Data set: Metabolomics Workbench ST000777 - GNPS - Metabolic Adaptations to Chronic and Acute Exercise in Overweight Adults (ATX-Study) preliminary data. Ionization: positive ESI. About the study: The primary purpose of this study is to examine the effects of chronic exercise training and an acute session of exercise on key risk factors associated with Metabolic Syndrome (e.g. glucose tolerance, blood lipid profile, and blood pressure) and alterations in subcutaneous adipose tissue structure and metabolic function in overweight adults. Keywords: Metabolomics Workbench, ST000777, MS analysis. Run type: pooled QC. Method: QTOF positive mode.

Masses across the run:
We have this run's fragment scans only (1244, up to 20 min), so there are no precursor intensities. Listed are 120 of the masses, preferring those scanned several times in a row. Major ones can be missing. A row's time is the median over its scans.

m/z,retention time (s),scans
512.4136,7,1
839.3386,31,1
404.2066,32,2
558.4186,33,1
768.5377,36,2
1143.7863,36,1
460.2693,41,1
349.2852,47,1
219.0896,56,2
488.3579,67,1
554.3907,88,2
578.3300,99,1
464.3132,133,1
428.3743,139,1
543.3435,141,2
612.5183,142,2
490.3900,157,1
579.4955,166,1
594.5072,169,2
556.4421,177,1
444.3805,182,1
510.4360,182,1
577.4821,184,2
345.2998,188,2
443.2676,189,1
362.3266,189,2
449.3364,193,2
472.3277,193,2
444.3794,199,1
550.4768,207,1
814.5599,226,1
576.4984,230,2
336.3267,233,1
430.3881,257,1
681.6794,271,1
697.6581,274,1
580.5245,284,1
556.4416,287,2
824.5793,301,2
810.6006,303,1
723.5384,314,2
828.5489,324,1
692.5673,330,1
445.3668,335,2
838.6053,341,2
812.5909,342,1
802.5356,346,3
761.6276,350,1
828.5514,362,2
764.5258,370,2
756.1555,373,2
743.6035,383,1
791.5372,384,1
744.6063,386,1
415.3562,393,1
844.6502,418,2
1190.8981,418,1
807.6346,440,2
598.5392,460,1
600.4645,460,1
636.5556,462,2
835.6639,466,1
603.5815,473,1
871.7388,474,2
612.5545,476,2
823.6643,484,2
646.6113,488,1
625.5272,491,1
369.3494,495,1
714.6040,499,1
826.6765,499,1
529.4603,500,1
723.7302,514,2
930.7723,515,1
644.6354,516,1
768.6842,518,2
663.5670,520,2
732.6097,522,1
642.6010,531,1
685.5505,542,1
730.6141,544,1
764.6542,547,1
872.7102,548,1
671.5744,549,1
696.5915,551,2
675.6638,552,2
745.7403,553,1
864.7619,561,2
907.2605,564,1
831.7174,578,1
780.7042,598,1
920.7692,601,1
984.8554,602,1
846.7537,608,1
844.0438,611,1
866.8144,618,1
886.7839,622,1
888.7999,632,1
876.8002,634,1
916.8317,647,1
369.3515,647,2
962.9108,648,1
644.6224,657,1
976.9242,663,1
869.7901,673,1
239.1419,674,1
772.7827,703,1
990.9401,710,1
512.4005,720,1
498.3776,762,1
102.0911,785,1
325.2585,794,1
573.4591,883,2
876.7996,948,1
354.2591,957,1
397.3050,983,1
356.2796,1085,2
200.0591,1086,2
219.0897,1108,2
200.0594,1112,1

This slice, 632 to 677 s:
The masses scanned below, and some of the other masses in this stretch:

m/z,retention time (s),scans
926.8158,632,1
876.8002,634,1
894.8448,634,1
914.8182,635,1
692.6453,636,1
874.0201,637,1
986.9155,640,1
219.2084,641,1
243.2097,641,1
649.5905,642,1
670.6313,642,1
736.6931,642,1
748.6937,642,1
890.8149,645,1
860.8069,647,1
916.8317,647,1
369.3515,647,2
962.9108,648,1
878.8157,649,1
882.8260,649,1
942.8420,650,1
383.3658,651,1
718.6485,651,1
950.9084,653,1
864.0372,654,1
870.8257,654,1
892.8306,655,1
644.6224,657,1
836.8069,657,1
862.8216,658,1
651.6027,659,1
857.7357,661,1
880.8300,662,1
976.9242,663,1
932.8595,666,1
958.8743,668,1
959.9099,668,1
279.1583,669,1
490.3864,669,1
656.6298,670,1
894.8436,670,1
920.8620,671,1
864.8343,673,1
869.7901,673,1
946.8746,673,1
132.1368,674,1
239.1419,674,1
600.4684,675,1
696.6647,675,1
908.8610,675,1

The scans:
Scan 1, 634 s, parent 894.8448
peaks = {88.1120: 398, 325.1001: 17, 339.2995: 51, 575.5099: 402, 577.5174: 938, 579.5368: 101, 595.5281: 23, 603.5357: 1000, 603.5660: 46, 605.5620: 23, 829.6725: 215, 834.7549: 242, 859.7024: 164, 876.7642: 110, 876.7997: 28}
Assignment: Ion formula C56H112NO6+; adduct and structure open.

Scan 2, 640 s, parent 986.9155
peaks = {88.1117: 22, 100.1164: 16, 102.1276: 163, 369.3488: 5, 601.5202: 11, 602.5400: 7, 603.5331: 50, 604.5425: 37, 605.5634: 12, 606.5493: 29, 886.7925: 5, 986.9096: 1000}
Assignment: Best ion formula, uncertain: C63H120NO6+. Likely class: Glycerolipids.
Fragment ions: 601.5202 C39H69O4+; 602.5400 C35H72NO6+; 604.5425 C39H72O4+•; 606.5493 C38H72NO4+; 986.9096 C63H120NO6+ (precursor)

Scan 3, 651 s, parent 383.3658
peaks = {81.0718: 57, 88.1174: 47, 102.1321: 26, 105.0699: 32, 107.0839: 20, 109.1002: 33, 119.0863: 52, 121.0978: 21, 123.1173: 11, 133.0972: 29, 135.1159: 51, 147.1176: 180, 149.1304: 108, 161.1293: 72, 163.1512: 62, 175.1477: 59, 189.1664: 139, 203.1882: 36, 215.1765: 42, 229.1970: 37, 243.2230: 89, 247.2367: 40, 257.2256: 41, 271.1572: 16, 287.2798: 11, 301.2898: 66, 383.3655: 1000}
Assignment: Low-mass fragments fit 147.1176 C11H15+, 133.0972 C5H13N2O2+, 123.1173 C9H15+, 119.0863 C9H11+, 105.0699 C8H9+.

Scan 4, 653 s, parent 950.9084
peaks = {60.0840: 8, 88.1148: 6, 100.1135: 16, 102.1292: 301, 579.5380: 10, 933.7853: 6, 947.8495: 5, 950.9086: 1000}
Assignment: Best ion formula, uncertain: C60H120NO6+. A better scan would help confirm this.

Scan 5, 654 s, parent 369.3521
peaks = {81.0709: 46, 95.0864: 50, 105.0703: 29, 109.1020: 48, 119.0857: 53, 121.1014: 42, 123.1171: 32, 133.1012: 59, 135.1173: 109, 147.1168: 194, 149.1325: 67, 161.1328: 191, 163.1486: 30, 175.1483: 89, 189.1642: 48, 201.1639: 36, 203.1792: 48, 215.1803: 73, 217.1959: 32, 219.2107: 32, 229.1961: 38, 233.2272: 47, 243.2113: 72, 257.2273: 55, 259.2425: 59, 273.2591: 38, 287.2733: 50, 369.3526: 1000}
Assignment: Ion formula C27H45+; adduct and structure open. Likely class: Steroids and steroid derivatives.
Fragment ions: 81.0709 C6H9+; 95.0864 C7H11+; 105.0703 C8H9+; 109.1020 C8H13+; 119.0857 C9H11+; 121.1014 C9H13+; 123.1171 C9H15+; 133.1012 C10H13+; 135.1173 C10H15+; 147.1168 C11H15+; 149.1325 C11H17+; 161.1328 C12H17+; 163.1486 C12H19+; 175.1483 C13H19+; 189.1642 C14H21+; 201.1639 C15H21+; 203.1792 C15H23+; 215.1803 C16H23+; 217.1959 C16H25+; 219.2107 C16H27+; 229.1961 C17H25+; 233.2272 C17H29+; 243.2113 C18H27+; 257.2273 C19H29+; 259.2425 C19H31+; 273.2591 C20H33+ (C7H12 lost); 287.2733 C21H35+ (C6H10 lost); 369.3526 C27H45+ (precursor)

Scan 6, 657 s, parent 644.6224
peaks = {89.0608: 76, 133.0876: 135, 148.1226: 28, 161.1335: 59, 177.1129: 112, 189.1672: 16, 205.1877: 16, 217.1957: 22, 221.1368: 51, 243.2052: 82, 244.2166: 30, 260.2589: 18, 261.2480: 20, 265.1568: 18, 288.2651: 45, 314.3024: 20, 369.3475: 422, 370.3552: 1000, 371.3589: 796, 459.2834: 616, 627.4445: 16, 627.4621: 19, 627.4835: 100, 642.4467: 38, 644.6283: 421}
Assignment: Low-mass fragments fit 161.1335 C12H17+, 89.0608 C4H9O2+.

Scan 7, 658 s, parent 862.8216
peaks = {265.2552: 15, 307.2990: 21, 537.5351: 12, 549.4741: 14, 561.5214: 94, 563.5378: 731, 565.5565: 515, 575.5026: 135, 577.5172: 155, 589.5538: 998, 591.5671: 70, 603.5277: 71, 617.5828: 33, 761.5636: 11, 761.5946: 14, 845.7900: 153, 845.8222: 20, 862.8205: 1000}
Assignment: Best ion formula, uncertain: C55H108NO5+. This ion alone may not settle the call.

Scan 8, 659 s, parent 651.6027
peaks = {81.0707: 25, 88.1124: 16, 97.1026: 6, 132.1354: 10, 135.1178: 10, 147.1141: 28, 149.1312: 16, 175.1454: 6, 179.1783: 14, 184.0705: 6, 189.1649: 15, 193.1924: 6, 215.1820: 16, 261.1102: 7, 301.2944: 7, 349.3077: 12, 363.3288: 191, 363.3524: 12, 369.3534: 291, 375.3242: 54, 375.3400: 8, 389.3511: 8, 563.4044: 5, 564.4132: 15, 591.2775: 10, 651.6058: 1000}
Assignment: Low-mass fragments fit 88.1124 C5H14N+, 81.0707 C6H9+. Ranked ion formulas (unconfirmed): C40H79N2O4+ 0.29.

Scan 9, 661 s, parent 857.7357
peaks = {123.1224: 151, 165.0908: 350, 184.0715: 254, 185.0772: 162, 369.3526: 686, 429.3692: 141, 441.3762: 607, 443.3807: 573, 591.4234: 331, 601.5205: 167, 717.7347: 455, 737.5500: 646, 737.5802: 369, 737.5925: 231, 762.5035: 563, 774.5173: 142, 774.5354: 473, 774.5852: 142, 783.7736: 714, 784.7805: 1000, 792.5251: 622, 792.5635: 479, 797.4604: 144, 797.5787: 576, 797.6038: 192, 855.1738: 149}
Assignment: Best ion formula, uncertain: C53H102KO5+. This ion alone may not settle the call.

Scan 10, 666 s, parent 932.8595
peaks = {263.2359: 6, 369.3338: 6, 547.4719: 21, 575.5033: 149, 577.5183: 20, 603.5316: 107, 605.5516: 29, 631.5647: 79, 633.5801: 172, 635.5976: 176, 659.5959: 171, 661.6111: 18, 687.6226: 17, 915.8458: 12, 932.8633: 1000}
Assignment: Level 3: TG 56:2 | C59H110O6 | [M+NH4]+. Sum composition; the individual chains are not resolved.
Fragment ions: 547.4719 C35H63O4+; 575.5033 C37H67O4+; 577.5183 C37H69O4+; 605.5516 C39H73O4+; 631.5647 C41H75O4+; 633.5801 C41H77O4+; 635.5976 C41H79O4+; 659.5959 C43H79O4+; 932.8633 C59H114NO6+ (precursor)

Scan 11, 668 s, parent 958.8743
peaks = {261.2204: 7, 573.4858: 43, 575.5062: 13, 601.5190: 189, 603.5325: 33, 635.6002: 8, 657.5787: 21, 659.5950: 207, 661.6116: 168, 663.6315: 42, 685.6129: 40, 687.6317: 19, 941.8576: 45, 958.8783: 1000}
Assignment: [M+NH4]+ of TG 58:3, C61H112O6 (rule-based lipid annotation).
Fragment ions: 575.5062 C37H67O4+; 601.5190 C39H69O4+; 661.6116 C43H81O4+; 663.6315 C43H83O4+; 685.6129 C45H81O4+; 687.6317 C45H83O4+; 941.8576 C61H113O6+ (NH3 lost); 958.8783 C61H116NO6+ (precursor)

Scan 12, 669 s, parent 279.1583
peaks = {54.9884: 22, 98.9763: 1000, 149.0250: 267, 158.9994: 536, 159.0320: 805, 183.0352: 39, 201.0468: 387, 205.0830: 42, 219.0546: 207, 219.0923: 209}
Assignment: Probably not a sample metabolite as such: calcium adduct ion, CaC10H27N2O4+.

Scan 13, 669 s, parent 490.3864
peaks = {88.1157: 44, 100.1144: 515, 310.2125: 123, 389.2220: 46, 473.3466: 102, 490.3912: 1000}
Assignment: Best ion formula, uncertain: C30H52NO4+. A better scan would help confirm this.

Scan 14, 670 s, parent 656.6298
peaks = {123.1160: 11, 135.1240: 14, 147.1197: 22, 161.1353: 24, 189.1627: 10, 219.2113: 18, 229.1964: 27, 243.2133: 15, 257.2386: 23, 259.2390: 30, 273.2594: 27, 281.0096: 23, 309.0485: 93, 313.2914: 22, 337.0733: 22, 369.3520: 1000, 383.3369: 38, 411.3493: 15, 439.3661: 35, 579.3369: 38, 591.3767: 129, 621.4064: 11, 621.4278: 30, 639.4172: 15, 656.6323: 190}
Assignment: Lipid: CE 17:0 (C44H78O2, [M+NH4]+). Branching and the place of the chain on the backbone are not determined.
Fragment ions: 369.3520 C27H45+; 656.6323 C44H82NO2+ (precursor)

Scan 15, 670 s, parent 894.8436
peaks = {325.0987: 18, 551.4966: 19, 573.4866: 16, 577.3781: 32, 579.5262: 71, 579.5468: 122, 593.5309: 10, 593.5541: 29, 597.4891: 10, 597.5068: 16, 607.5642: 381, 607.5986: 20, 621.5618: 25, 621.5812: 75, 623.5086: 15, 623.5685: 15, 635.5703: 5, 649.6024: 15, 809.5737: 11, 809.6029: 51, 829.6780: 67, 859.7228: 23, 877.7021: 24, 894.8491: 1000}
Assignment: Lipid: TG 53:0 (C56H108O6, [M+NH4]+). Only the total of carbons and double bonds is known.
Fragment ions: 593.5541 C38H73O4+; 621.5812 C40H77O4+; 894.8491 C56H112NO6+ (precursor)

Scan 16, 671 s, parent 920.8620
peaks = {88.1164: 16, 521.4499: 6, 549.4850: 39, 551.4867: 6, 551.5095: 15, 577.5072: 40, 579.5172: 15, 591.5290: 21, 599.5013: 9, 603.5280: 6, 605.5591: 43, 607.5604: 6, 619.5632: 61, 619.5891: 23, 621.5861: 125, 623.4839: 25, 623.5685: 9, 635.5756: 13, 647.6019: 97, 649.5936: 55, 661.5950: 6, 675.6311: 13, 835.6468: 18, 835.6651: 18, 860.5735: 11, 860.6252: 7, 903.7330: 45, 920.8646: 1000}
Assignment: Ion formula C58H114NO6+; adduct and structure open. A better scan would help confirm this.

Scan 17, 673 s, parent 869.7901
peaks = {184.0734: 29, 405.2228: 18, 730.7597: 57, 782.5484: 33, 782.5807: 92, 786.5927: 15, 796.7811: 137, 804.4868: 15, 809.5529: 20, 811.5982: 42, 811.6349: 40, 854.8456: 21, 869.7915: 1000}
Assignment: Ion formula C55H106NaO5+; adduct and structure open. This ion alone may not settle the call.

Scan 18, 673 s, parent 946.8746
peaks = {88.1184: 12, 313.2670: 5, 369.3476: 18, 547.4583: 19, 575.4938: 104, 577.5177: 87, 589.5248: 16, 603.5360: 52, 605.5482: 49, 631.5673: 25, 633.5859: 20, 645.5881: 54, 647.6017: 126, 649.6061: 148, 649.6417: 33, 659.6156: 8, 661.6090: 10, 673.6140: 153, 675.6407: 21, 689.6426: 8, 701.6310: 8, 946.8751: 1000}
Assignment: Formula only (level 4): ion C60H116NO6+; adduct uncertain.
Fragment ions: 547.4583 C34H61NO4+•; 575.4938 C36H65NO4+•; 577.5177 C37H69O4+; 603.5360 C39H71O4+; 631.5673 C41H75O4+; 633.5859 C41H77O4+; 647.6017 C42H79O4+; 673.6140 C44H81O4+; 689.6426 C45H85O4+; 946.8751 C60H116NO6+ (precursor)

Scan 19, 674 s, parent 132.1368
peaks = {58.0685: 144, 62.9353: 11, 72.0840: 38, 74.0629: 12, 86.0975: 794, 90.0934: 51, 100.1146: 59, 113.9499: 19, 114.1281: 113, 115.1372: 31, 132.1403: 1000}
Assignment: Low-mass fragments fit 114.1281 C7H16N+, 86.0975 C5H12N+. Possible markers: 86.0975 (leucine or isoleucine immonium).

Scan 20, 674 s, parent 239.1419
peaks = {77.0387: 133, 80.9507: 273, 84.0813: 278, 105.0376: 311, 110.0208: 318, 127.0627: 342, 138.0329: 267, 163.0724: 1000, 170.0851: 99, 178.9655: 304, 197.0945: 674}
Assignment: Low-mass fragments fit 77.0387 C6H5+.

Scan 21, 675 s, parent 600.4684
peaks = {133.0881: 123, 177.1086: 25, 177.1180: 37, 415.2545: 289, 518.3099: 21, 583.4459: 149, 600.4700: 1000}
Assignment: Ion formula C30H66NO10+; adduct and structure open. Likely class: Organooxygen compounds.
Fragment ions: 415.2545 C18H39O10+; 583.4459 C30H63O10+ (NH3 lost); 600.4700 C30H66NO10+ (precursor)

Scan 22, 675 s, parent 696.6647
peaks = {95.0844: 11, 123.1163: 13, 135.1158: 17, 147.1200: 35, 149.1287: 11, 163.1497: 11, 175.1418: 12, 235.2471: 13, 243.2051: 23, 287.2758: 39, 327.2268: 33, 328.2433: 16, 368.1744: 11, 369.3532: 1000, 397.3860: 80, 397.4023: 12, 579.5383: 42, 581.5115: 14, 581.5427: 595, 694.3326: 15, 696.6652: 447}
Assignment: [M+NH4]+ of CE 20:1, C47H82O2 (rule-based lipid annotation). Double-bond position and branching are not determined.
Fragment ions: 369.3532 C27H45+; 397.3860 C29H49+; 696.6652 C47H86NO2+ (precursor)

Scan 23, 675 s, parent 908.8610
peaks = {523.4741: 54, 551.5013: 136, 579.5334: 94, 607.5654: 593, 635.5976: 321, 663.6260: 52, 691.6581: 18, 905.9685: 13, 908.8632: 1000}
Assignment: Lipid: TG 54:0 (C57H110O6, [M+NH4]+).
Fragment ions: 523.4741 C33H63O4+; 579.5334 C37H71O4+; 607.5654 C39H75O4+; 635.5976 C41H79O4+; 908.8632 C57H114NO6+ (precursor)

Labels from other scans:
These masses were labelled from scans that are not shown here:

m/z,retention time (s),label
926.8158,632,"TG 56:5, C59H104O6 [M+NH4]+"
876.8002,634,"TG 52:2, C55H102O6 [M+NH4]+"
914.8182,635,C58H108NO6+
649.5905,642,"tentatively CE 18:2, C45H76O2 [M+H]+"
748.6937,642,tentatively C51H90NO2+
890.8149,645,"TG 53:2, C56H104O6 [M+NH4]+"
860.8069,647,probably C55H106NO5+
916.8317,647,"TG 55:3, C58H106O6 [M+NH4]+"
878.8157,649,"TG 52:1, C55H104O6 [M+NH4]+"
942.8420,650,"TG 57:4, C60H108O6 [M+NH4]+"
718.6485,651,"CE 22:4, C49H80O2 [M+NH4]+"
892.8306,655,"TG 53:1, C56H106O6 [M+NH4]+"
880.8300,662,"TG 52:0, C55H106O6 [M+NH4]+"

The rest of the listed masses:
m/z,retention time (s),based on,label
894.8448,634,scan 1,probably C56H112NO6+
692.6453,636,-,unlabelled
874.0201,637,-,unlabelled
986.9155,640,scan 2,tentatively C63H120NO6+
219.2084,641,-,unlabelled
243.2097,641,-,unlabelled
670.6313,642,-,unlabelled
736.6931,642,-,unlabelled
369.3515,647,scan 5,C27H45+
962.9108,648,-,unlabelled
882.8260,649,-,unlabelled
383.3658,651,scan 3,unlabelled
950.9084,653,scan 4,tentatively C60H120NO6+
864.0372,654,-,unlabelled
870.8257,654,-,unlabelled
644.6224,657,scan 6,unlabelled
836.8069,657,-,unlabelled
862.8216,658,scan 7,tentatively C55H108NO5+
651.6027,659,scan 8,unlabelled
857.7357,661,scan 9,tentatively C53H102KO5+
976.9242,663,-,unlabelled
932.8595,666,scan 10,"TG 56:2, C59H110O6 [M+NH4]+"
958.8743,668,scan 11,"TG 58:3, C61H112O6 [M+NH4]+"
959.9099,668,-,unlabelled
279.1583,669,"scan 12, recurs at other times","probably a calcium adduct ion (perhaps background, or a peak's tail)"
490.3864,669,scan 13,tentatively C30H52NO4+
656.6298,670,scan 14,"CE 17:0, C44H78O2 [M+NH4]+"
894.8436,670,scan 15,"TG 53:0, C56H108O6 [M+NH4]+"
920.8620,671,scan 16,probably C58H114NO6+
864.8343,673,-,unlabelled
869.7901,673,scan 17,probably C55H106NaO5+
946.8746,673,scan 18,C60H116NO6+
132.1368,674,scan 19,unlabelled
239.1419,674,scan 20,unlabelled
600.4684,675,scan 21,C30H66NO10+
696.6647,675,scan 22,"CE 20:1, C47H82O2 [M+NH4]+"
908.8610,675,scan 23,"TG 54:0, C57H110O6 [M+NH4]+"